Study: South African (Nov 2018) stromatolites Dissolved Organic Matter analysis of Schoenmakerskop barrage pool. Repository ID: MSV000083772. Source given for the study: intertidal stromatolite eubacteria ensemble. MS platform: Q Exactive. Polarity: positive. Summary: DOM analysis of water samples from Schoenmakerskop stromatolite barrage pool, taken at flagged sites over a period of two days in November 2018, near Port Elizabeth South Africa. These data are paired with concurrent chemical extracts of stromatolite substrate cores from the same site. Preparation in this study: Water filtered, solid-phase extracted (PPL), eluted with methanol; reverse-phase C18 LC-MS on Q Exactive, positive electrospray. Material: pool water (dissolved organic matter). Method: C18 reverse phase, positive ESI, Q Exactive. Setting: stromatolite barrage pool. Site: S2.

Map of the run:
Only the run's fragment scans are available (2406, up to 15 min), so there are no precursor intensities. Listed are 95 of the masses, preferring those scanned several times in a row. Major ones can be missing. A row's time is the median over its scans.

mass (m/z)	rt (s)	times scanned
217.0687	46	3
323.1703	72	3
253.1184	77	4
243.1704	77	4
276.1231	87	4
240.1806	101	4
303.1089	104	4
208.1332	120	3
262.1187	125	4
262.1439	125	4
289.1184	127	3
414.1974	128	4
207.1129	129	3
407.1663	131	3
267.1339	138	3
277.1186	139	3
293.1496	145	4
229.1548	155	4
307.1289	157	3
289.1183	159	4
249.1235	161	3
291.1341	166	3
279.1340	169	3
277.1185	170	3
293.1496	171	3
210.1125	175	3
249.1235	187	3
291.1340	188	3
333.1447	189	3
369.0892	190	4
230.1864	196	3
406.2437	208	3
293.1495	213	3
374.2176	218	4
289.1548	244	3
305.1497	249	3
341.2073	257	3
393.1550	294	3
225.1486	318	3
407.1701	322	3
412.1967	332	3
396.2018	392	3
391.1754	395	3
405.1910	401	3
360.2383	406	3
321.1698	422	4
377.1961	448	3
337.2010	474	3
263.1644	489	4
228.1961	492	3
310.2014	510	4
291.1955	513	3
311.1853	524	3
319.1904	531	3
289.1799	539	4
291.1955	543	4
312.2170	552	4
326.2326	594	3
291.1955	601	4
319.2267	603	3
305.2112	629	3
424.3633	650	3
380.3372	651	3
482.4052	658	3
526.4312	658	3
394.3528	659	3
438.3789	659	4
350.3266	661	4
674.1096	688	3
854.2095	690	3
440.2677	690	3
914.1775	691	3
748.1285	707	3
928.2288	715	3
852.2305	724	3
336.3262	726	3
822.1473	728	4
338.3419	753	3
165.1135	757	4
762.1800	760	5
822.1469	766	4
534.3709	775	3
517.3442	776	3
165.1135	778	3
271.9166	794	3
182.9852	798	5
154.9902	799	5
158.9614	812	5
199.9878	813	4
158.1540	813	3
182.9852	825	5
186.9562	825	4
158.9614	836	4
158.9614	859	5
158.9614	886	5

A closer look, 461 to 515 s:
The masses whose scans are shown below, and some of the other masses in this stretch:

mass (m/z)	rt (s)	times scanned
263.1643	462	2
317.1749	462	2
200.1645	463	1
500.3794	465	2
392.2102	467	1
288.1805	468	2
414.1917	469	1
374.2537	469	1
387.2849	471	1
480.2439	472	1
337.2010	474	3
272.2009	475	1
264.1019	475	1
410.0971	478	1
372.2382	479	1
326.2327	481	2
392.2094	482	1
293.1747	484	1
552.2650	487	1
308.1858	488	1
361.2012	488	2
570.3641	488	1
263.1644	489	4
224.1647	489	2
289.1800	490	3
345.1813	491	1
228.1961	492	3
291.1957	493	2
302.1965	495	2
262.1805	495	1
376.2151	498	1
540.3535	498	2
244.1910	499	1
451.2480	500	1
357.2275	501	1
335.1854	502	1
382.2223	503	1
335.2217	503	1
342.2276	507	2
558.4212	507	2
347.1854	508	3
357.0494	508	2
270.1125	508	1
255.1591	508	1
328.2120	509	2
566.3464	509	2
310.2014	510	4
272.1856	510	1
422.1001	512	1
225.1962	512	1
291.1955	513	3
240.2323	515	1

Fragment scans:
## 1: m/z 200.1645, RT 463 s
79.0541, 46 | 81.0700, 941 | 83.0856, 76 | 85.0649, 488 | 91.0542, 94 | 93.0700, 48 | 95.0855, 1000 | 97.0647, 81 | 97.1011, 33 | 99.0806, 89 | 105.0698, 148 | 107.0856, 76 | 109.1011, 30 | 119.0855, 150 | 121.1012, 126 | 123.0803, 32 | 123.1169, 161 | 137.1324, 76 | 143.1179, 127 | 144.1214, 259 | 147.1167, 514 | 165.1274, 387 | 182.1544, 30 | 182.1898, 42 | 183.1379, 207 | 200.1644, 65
Composition C11H22NO2+; not identified further. (p = 0.96).
Annotated peaks: 200.1644 = precursor | 183.1379 = C11H19O2+ (NH3 lost) | 165.1274 = C11H17O+ (H2O + NH3 lost) | 147.1167 = C11H15+ (2 H2O + NH3 lost) | 137.1324 = C10H17+ (CH5NO2 lost) | 123.1169 = C9H15+ (C2H7NO2 lost) | 121.1012 = C9H13+ | 119.0855 = C9H11+ | 107.0856 = C8H11+ | 105.0698 = C8H9+ | 99.0806 = C6H11O+ | 97.0647 = C6H9O+ | 95.0855 = C7H11+ | 93.0700 = C7H9+ | 91.0542 = C7H7+ | 85.0649 = C5H9O+ | 83.0856 = C6H11+ | 81.0700 = C6H9+ | 79.0541 = C6H7+

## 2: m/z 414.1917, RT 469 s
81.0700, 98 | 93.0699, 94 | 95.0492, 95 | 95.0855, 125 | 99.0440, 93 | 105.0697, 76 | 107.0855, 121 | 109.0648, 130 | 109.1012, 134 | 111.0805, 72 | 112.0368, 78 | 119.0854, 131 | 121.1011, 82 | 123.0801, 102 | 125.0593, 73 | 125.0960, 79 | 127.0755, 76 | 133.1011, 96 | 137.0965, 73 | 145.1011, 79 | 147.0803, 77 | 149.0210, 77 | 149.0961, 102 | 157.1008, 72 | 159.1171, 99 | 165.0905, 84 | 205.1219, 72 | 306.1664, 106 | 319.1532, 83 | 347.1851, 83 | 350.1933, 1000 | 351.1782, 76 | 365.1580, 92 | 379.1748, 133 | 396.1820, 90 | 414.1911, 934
Fragments with one fitting formula: 159.1171 C12H15+, 157.1008 C12H13+, 149.0961 C10H13O+, 145.1011 C11H13+, 133.1011 C10H13+, 127.0755 C7H11O2+, 125.0960 C8H13O+, 125.0593 C7H9O2+, 123.0801 C8H11O+, 121.1011 C9H13+, 119.0854 C9H11+, 111.0805 C7H11O+, 109.1012 C8H13+, 109.0648 C7H9O+, 107.0855 C8H11+, 105.0697 C8H9+, 99.0440 C5H7O2+, 95.0855 C7H11+, 95.0492 C6H7O+, 93.0699 C7H9+, 81.0700 C6H9+.

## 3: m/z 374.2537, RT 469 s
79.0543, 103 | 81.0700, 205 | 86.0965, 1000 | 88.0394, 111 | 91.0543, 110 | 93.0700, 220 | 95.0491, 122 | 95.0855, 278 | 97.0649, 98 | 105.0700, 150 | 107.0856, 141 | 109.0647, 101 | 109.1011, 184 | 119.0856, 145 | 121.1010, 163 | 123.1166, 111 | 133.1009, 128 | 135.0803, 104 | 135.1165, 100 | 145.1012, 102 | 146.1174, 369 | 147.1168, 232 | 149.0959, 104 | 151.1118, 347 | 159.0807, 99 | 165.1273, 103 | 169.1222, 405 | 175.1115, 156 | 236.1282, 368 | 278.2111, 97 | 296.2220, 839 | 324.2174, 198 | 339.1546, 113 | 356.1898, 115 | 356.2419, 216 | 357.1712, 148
C19H36NO6+; most likely C19H35NO6 as [M+H]+. No structure assigned. (p = 0.93). Class: Carboxylic acids and derivatives.
Annotated peaks: 356.2419 = C19H34NO5+ (H2O lost) | 324.2174 = C18H30NO4+ | 296.2220 = C17H30NO3+ (C2H6O3 lost) | 278.2111 = C17H28NO2+ | 175.1115 = C12H15O+ | 169.1222 = C10H17O2+ | 165.1273 = C11H17O+ | 159.0807 = C11H11O+ | 151.1118 = C10H15O+ | 149.0959 = C10H13O+ | 147.1168 = C11H15+ | 146.1174 = C7H16NO2+ | 145.1012 = C11H13+ | 135.1165 = C10H15+ | 135.0803 = C9H11O+ | 133.1009 = C10H13+ | 123.1166 = C9H15+ | 121.1010 = C9H13+ | 119.0856 = C9H11+ | 109.1011 = C8H13+ | 109.0647 = C7H9O+ | 107.0856 = C8H11+ | 105.0700 = C8H9+ | 97.0649 = C6H9O+ | 95.0855 = C7H11+ | 95.0491 = C6H7O+ | 93.0700 = C7H9+ | 91.0543 = C7H7+ | 88.0394 = C3H6NO2+ | 86.0965 = C5H12N+ | 81.0700 = C6H9+ | 79.0543 = C6H7+

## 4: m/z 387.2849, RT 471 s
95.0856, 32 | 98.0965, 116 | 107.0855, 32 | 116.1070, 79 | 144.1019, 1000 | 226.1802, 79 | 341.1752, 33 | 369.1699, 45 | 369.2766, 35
Best ion formula, uncertain: C20H39N2O5+. (p = 0.63).
Annotated peaks: 226.1802 = C13H24NO2+ | 144.1019 = C7H14NO2+ | 116.1070 = C6H14NO+ | 98.0965 = C6H12N+

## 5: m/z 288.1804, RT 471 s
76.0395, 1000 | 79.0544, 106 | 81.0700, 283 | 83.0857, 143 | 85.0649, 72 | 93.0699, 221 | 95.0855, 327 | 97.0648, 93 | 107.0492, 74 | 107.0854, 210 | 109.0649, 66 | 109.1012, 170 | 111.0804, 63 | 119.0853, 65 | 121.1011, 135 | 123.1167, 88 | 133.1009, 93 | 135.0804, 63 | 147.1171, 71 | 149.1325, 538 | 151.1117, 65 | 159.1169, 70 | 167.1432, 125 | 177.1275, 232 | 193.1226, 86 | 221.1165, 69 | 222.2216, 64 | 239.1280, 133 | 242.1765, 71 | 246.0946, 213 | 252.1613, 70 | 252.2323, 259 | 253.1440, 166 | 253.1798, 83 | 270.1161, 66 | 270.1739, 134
C14H26NO5+; most likely C14H25NO5 as [M+H]+. No structure assigned. (p = 0.95). Class: Carboxylic acids and derivatives.
Annotated peaks: 253.1440 = C14H21O4+ (H2O + NH3 lost) | 239.1280 = C13H19O4+ | 221.1165 = C13H17O3+ | 193.1226 = C12H17O2+ | 177.1275 = C12H17O+ | 167.1432 = C11H19O+ | 159.1169 = C12H15+ | 151.1117 = C10H15O+ | 149.1325 = C11H17+ | 147.1171 = C11H15+ | 135.0804 = C9H11O+ | 133.1009 = C10H13+ | 123.1167 = C9H15+ | 121.1011 = C9H13+ | 119.0853 = C9H11+ | 111.0804 = C7H11O+ | 109.1012 = C8H13+ | 109.0649 = C7H9O+ | 107.0854 = C8H11+ | 107.0492 = C7H7O+ | 97.0648 = C6H9O+ | 95.0855 = C7H11+ | 93.0699 = C7H9+ | 85.0649 = C5H9O+ | 83.0857 = C6H11+ | 81.0700 = C6H9+ | 79.0544 = C6H7+ | 76.0395 = C2H6NO2+
Ranked candidates for C14H25NO5 [M+H]+: O=C(O)CCCCCCCCCCC(=O)NCC(=O)O (in silico) (0.16) | none of these (0.84)

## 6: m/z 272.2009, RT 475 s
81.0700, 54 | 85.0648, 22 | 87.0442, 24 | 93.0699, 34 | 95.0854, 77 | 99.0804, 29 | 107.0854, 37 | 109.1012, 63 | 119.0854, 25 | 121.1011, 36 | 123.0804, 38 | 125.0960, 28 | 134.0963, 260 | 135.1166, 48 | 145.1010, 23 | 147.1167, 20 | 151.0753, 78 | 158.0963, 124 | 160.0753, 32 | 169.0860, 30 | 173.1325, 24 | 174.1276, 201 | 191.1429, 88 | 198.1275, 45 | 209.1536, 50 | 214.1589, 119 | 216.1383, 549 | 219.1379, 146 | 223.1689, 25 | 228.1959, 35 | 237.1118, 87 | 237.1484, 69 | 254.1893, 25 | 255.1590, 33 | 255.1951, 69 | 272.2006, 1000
Best ion formula, uncertain: C18H26NO+. (p = 0.88).
Annotated peaks: 272.2006 = precursor | 254.1893 = C18H24N+ (H2O lost) | 216.1383 = C14H18NO+ (C4H8 lost) | 214.1589 = C15H20N+ (C3H6O lost) | 198.1275 = C14H16N+ (C4H10O lost) | 191.1429 = C13H19O+ (C5H7N lost) | 174.1276 = C12H16N+ (C6H10O lost) | 173.1325 = C13H17+ (C5H9NO lost) | 160.0753 = C10H10NO+ | 158.0963 = C11H12N+ | 145.1010 = C11H13+ | 135.1166 = C10H15+ | 134.0963 = C9H12N+ | 125.0960 = C8H13O+ | 123.0804 = C8H11O+ | 121.1011 = C9H13+ | 119.0854 = C9H11+ | 109.1012 = C8H13+ | 107.0854 = C8H11+ | 99.0804 = C6H11O+ | 95.0854 = C7H11+ | 93.0699 = C7H9+ | 81.0700 = C6H9+

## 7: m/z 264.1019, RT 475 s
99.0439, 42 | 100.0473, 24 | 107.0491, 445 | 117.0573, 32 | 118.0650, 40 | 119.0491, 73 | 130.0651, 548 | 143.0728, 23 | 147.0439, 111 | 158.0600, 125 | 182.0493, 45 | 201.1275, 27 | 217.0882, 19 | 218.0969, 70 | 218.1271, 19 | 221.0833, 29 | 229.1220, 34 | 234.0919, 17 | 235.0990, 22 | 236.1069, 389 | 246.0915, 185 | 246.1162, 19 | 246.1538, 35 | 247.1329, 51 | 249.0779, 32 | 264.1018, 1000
C17H14NO2+; most likely C17H13NO2 as [M+H]+. No structure assigned. (p = 0.92).
Annotated peaks: 264.1018 = precursor | 246.0915 = C17H12NO+ (H2O lost) | 236.1069 = C16H14NO+ (CO lost) | 218.0969 = C16H12N+ (CH2O2 lost) | 158.0600 = C10H8NO+ | 147.0439 = C9H7O2+ | 130.0651 = C9H8N+ | 119.0491 = C8H7O+ | 118.0650 = C8H8N+ | 107.0491 = C7H7O+ | 99.0439 = C5H7O2+

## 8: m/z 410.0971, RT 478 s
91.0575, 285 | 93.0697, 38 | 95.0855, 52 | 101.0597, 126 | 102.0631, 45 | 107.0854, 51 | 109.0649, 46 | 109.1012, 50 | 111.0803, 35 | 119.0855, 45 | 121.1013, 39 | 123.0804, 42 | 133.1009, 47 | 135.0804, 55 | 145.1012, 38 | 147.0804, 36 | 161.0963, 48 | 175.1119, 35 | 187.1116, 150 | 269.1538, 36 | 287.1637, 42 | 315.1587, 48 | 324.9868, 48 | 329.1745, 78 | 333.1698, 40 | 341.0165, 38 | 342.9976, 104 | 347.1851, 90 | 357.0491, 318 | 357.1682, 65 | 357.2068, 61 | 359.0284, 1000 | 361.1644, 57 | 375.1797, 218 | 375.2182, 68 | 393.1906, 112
Fragments with one fitting formula: 135.0804 C9H11O+, 109.1012 C8H13+, 107.0854 C8H11+, 101.0597 C5H9O2+, 95.0855 C7H11+.

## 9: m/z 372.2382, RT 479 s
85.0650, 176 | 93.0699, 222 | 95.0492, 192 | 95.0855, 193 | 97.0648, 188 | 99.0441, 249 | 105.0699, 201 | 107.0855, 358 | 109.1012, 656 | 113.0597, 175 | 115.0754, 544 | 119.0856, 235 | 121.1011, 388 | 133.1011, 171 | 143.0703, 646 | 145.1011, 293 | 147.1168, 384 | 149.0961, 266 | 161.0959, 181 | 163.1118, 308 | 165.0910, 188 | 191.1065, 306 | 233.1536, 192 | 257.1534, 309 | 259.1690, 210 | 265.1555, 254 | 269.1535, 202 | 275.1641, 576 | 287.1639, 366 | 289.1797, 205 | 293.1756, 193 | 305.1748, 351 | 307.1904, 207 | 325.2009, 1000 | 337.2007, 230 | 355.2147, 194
C19H34NO6+; most likely C19H30O6 as [M+NH4]+. No structure assigned. (p = 0.97).
Annotated peaks: 337.2007 = C19H29O5+ (H2O + NH3 lost) | 325.2009 = C18H29O5+ (CH5NO lost) | 307.1904 = C18H27O4+ | 305.1748 = C18H25O4+ | 289.1797 = C18H25O3+ | 287.1639 = C18H23O3+ | 275.1641 = C17H23O3+ | 269.1535 = C18H21O2+ | 259.1690 = C17H23O2+ | 257.1534 = C17H21O2+ | 191.1065 = C12H15O2+ | 165.0910 = C10H13O2+ | 163.1118 = C11H15O+ | 161.0959 = C11H13O+ | 149.0961 = C10H13O+ | 147.1168 = C11H15+ | 145.1011 = C11H13+ | 143.0703 = C7H11O3+ | 133.1011 = C10H13+ | 121.1011 = C9H13+ | 119.0856 = C9H11+ | 115.0754 = C6H11O2+ | 113.0597 = C6H9O2+ | 109.1012 = C8H13+ | 107.0855 = C8H11+ | 105.0699 = C8H9+ | 99.0441 = C5H7O2+ | 97.0648 = C6H9O+ | 95.0855 = C7H11+ | 95.0492 = C6H7O+ | 93.0699 = C7H9+ | 85.0650 = C5H9O+

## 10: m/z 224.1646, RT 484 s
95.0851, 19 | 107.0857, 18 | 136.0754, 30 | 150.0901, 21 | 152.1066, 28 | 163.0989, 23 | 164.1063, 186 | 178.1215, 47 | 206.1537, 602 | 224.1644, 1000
C13H22NO2+; most likely C13H21NO2 as [M+H]+. No structure assigned. (p = 0.84).
Annotated peaks: 224.1644 = precursor | 206.1537 = C13H20NO+ (H2O lost) | 164.1063 = C10H14NO+ (C3H8O lost) | 152.1066 = C9H14NO+ (C4H8O lost) | 136.0754 = C8H10NO+ (C5H12O lost)

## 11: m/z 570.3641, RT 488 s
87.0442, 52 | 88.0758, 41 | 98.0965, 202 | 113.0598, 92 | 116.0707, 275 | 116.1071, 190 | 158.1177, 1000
Composition C30H52NO9+; not identified further. (p = 0.98). Class: Organooxygen compounds.
Annotated peaks: 158.1177 = C8H16NO2+ | 116.1071 = C6H14NO+ | 116.0707 = C5H10NO2+ | 113.0598 = C6H9O2+ | 98.0965 = C6H12N+ | 88.0758 = C4H10NO+ | 87.0442 = C4H7O2+

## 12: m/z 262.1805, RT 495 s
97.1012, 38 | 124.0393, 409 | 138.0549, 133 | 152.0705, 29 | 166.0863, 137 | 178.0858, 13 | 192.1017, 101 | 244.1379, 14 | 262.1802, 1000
C16H24NO2+; most likely C16H23NO2 as [M+H]+. No structure assigned. (p = 0.92).
Annotated peaks: 262.1802 = precursor | 192.1017 = C11H14NO2+ (C5H10 lost) | 166.0863 = C9H12NO2+ (C7H12 lost) | 152.0705 = C8H10NO2+ | 138.0549 = C7H8NO2+ | 124.0393 = C6H6NO2+ | 97.1012 = C7H13+
Ranked candidates for C16H23NO2 [M+H]+: C=CC1(C)CC(C)CC(C)C1c1c(O)cc[nH]c1=O (0.32) | deoxy-PF1140, CC1CC(C)C2c3c(ccnc3O)OC(C)C2(C)C1 (0.22) | Hypocrellutin B, CC1CC(C)C2c3c(cc[nH]c3=O)OC(C)(C1)C2C (0.05) | CC=C(C)CC(C)CC(C)=Cc1c(O)cc[nH]c1=O (0.05) | none of these (0.36)

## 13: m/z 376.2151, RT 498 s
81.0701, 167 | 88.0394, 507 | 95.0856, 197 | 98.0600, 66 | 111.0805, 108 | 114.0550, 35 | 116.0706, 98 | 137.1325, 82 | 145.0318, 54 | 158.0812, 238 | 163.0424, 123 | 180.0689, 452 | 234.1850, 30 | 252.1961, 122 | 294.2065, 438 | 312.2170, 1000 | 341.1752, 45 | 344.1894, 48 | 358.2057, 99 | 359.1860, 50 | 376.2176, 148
Best ion formula, uncertain: C18H34NO5S+. (p = 0.65).
Annotated peaks: 376.2176 = precursor | 344.1894 = C17H30NO4S+ (CH4O lost) | 312.2170 = C17H30NO4+ (CH4OS lost) | 294.2065 = C17H28NO3+ | 252.1961 = C15H26NO2+ | 180.0689 = C6H14NO3S+ | 163.0424 = C6H11O3S+ | 158.0812 = C7H12NO3+ | 145.0318 = C6H9O2S+ | 137.1325 = C10H17+ | 116.0706 = C5H10NO2+ | 111.0805 = C7H11O+ | 98.0600 = C5H8NO+ | 95.0856 = C7H11+ | 88.0394 = C3H6NO2+ | 81.0701 = C6H9+

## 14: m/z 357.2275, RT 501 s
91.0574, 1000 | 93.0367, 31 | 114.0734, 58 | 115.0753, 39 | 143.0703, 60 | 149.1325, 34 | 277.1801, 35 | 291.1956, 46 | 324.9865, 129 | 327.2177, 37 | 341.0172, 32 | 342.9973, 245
Best ion formula, uncertain: C19H33O6+. The call may need more than this one scan. Much of the strong signal is not assigned to this ion.

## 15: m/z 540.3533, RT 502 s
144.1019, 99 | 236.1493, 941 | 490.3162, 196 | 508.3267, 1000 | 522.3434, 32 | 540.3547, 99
C29H50NO8+; most likely C29H49NO8 as [M+H]+. No structure assigned. (p = 0.81).
Annotated peaks: 540.3547 = precursor | 508.3267 = C28H46NO7+ (CH4O lost) | 490.3162 = C28H44NO6+ | 236.1493 = C10H22NO5+ | 144.1019 = C7H14NO2+

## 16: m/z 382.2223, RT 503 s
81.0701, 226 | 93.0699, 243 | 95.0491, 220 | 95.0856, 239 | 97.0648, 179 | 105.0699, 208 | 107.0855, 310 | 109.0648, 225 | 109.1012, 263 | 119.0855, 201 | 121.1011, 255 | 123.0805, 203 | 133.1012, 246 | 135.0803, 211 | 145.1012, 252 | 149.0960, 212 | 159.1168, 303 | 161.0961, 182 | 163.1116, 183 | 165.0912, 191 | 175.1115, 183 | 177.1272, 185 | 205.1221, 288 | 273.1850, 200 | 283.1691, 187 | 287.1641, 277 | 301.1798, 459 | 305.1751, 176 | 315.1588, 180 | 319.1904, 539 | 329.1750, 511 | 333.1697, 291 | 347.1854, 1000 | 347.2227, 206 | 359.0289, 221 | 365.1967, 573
C20H32NO6+; most likely C20H28O6 as [M+NH4]+. No structure assigned. This scan alone may not settle the call. (p = 0.80).
Annotated peaks: 365.1967 = C20H29O6+ (NH3 lost) | 347.1854 = C20H27O5+ (H2O + NH3 lost) | 333.1697 = C19H25O5+ | 329.1750 = C20H25O4+ (2 H2O + NH3 lost) | 319.1904 = C19H27O4+ (CH5NO2 lost) | 315.1588 = C19H23O4+ | 305.1751 = C18H25O4+ (C2H7NO2 lost) | 301.1798 = C19H25O3+ | 287.1641 = C18H23O3+ | 283.1691 = C19H23O2+ | 273.1850 = C18H25O2+ | 205.1221 = C13H17O2+ | 177.1272 = C12H17O+ | 175.1115 = C12H15O+ | 165.0912 = C10H13O2+ | 163.1116 = C11H15O+ | 161.0961 = C11H13O+ | 159.1168 = C12H15+ | 149.0960 = C10H13O+ | 145.1012 = C11H13+ | 135.0803 = C9H11O+ | 133.1012 = C10H13+ | 123.0805 = C8H11O+ | 121.1011 = C9H13+ | 119.0855 = C9H11+ | 109.1012 = C8H13+ | 109.0648 = C7H9O+ | 107.0855 = C8H11+ | 105.0699 = C8H9+ | 97.0648 = C6H9O+ | 95.0856 = C7H11+ | 95.0491 = C6H7O+ | 93.0699 = C7H9+ | 81.0701 = C6H9+

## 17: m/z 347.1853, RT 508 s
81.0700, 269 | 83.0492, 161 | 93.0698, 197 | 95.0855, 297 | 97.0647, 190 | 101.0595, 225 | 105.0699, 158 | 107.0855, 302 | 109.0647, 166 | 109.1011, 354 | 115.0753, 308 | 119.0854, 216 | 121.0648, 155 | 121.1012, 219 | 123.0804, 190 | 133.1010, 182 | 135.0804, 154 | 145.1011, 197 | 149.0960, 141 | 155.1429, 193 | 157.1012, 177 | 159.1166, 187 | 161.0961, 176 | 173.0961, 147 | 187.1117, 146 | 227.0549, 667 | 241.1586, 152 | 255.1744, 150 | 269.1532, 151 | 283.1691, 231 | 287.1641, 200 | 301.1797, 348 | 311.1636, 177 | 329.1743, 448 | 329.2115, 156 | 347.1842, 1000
Composition C20H27O5+; not identified further. (p = 1.00).
Annotated peaks: 347.1842 = precursor | 329.1743 = C20H25O4+ (H2O lost) | 311.1636 = C20H23O3+ (2 H2O lost) | 301.1797 = C19H25O3+ (CH2O2 lost) | 287.1641 = C18H23O3+ (C2H4O2 lost) | 283.1691 = C19H23O2+ (CH2O2 + H2O lost) | 269.1532 = C18H21O2+ (C2H6O3 lost) | 255.1744 = C18H23O+ (C2H4O4 lost) | 241.1586 = C17H21O+ | 187.1117 = C13H15O+ | 173.0961 = C12H13O+ | 161.0961 = C11H13O+ | 159.1166 = C12H15+ | 157.1012 = C12H13+ | 155.1429 = C10H19O+ | 149.0960 = C10H13O+ | 145.1011 = C11H13+ | 135.0804 = C9H11O+ | 133.1010 = C10H13+ | 123.0804 = C8H11O+ | 121.1012 = C9H13+ | 121.0648 = C8H9O+ | 119.0854 = C9H11+ | 115.0753 = C6H11O2+ | 109.1011 = C8H13+ | 109.0647 = C7H9O+ | 107.0855 = C8H11+ | 105.0699 = C8H9+ | 101.0595 = C5H9O2+ | 97.0647 = C6H9O+ | 95.0855 = C7H11+ | 93.0698 = C7H9+ | 83.0492 = C5H7O+ | 81.0700 = C6H9+

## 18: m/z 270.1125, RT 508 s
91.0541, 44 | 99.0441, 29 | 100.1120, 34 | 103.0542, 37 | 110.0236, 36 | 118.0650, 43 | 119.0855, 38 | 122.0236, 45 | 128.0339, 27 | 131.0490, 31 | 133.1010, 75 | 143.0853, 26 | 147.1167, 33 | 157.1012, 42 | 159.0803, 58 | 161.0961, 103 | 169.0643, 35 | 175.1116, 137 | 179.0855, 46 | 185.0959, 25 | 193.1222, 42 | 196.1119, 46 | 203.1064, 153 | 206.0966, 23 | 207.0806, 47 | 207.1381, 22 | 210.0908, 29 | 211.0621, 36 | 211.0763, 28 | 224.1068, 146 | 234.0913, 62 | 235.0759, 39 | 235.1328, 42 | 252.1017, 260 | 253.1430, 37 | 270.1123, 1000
C16H16NO3+; most likely C16H15NO3 as [M+H]+. No structure assigned. (p = 0.83).
Annotated peaks: 270.1123 = precursor | 252.1017 = C16H14NO2+ (H2O lost) | 235.0759 = C16H11O2+ (H2O + NH3 lost) | 234.0913 = C16H12NO+ (2 H2O lost) | 224.1068 = C15H14NO+ (CH2O2 lost) | 211.0621 = C13H9NO2+• | 210.0908 = C14H12NO+ (C2H4O2 lost) | 207.0806 = C15H11O+ (CH5NO2 lost) | 206.0966 = C15H12N+ (CH2O2 + H2O lost) | 203.1064 = C13H15O2+ (C3HNO lost) | 196.1119 = C14H14N+ (C2H2O3 lost) | 185.0959 = C13H13O+ (C3H3NO2 lost) | 179.0855 = C14H11+ (C2H5NO3 lost) | 169.0643 = C12H9O+ | 161.0961 = C11H13O+ | 159.0803 = C11H11O+ | 157.1012 = C12H13+ | 143.0853 = C11H11+ | 133.1010 = C10H13+ | 131.0490 = C9H7O+ | 128.0339 = C5H6NO3+ | 122.0236 = C6H4NO2+ | 119.0855 = C9H11+ | 118.0650 = C8H8N+ | 110.0236 = C5H4NO2+ | 103.0542 = C8H7+ | 99.0441 = C5H7O2+ | 91.0541 = C7H7+

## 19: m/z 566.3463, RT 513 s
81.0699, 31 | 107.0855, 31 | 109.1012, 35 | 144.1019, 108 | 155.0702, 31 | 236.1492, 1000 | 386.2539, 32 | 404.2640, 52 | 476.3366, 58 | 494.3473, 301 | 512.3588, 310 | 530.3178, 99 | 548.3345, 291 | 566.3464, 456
Losses from the precursor: H2O to 548.3345. Fragments with one fitting formula: 144.1019 C7H14NO2+.

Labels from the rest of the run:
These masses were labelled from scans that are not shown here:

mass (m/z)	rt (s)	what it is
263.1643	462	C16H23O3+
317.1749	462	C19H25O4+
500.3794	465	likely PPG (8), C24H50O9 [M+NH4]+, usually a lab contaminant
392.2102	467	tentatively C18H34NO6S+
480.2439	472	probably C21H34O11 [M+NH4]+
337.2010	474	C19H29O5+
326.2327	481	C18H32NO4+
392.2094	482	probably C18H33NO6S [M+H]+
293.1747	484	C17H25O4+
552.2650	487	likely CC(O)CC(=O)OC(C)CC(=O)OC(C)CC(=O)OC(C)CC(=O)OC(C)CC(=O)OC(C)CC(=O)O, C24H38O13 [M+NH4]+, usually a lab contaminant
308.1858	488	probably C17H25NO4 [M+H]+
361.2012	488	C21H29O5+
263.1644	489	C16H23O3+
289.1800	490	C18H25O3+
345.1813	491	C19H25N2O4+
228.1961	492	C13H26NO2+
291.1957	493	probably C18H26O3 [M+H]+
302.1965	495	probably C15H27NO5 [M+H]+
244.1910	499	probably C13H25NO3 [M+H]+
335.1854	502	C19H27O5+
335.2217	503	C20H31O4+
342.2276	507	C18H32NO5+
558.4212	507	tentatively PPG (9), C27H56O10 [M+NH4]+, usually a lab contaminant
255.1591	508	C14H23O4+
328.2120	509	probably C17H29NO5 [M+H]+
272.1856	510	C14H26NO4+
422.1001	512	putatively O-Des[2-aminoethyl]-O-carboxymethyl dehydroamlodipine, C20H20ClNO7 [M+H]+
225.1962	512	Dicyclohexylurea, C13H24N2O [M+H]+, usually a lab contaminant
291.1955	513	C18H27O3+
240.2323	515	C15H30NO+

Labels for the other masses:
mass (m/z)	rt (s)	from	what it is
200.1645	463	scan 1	C11H22NO2+
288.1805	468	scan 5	probably C14H25NO5 [M+H]+
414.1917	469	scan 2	not assigned
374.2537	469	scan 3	probably C19H35NO6 [M+H]+
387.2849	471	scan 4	tentatively C20H39N2O5+
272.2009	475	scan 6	tentatively C18H26NO+
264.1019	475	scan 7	probably C17H13NO2 [M+H]+
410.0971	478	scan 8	not assigned
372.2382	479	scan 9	probably C19H30O6 [M+NH4]+
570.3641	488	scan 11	C30H52NO9+
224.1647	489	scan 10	probably C13H21NO2 [M+H]+
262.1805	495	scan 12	probably C16H23NO2 [M+H]+
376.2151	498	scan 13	tentatively C18H34NO5S+
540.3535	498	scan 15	probably C29H49NO8 [M+H]+
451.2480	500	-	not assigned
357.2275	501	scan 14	tentatively C19H33O6+ (the spectrum may be mixed)
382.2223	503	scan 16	probably C20H28O6 [M+NH4]+
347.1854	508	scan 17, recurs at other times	C20H27O5+ (perhaps background, or a peak's tail)
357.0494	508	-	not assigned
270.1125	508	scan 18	probably C16H15NO3 [M+H]+
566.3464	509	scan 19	not assigned
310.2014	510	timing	probably [M+H-H2O]+ of the molecule that gives 328.2120 (C17H29NO5)

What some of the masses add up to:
- At 509 s, 2 masses probably come from one molecule, C17H29NO5: 328.2120 [M+H]+ and 310.2014 [M+H-H2O]+.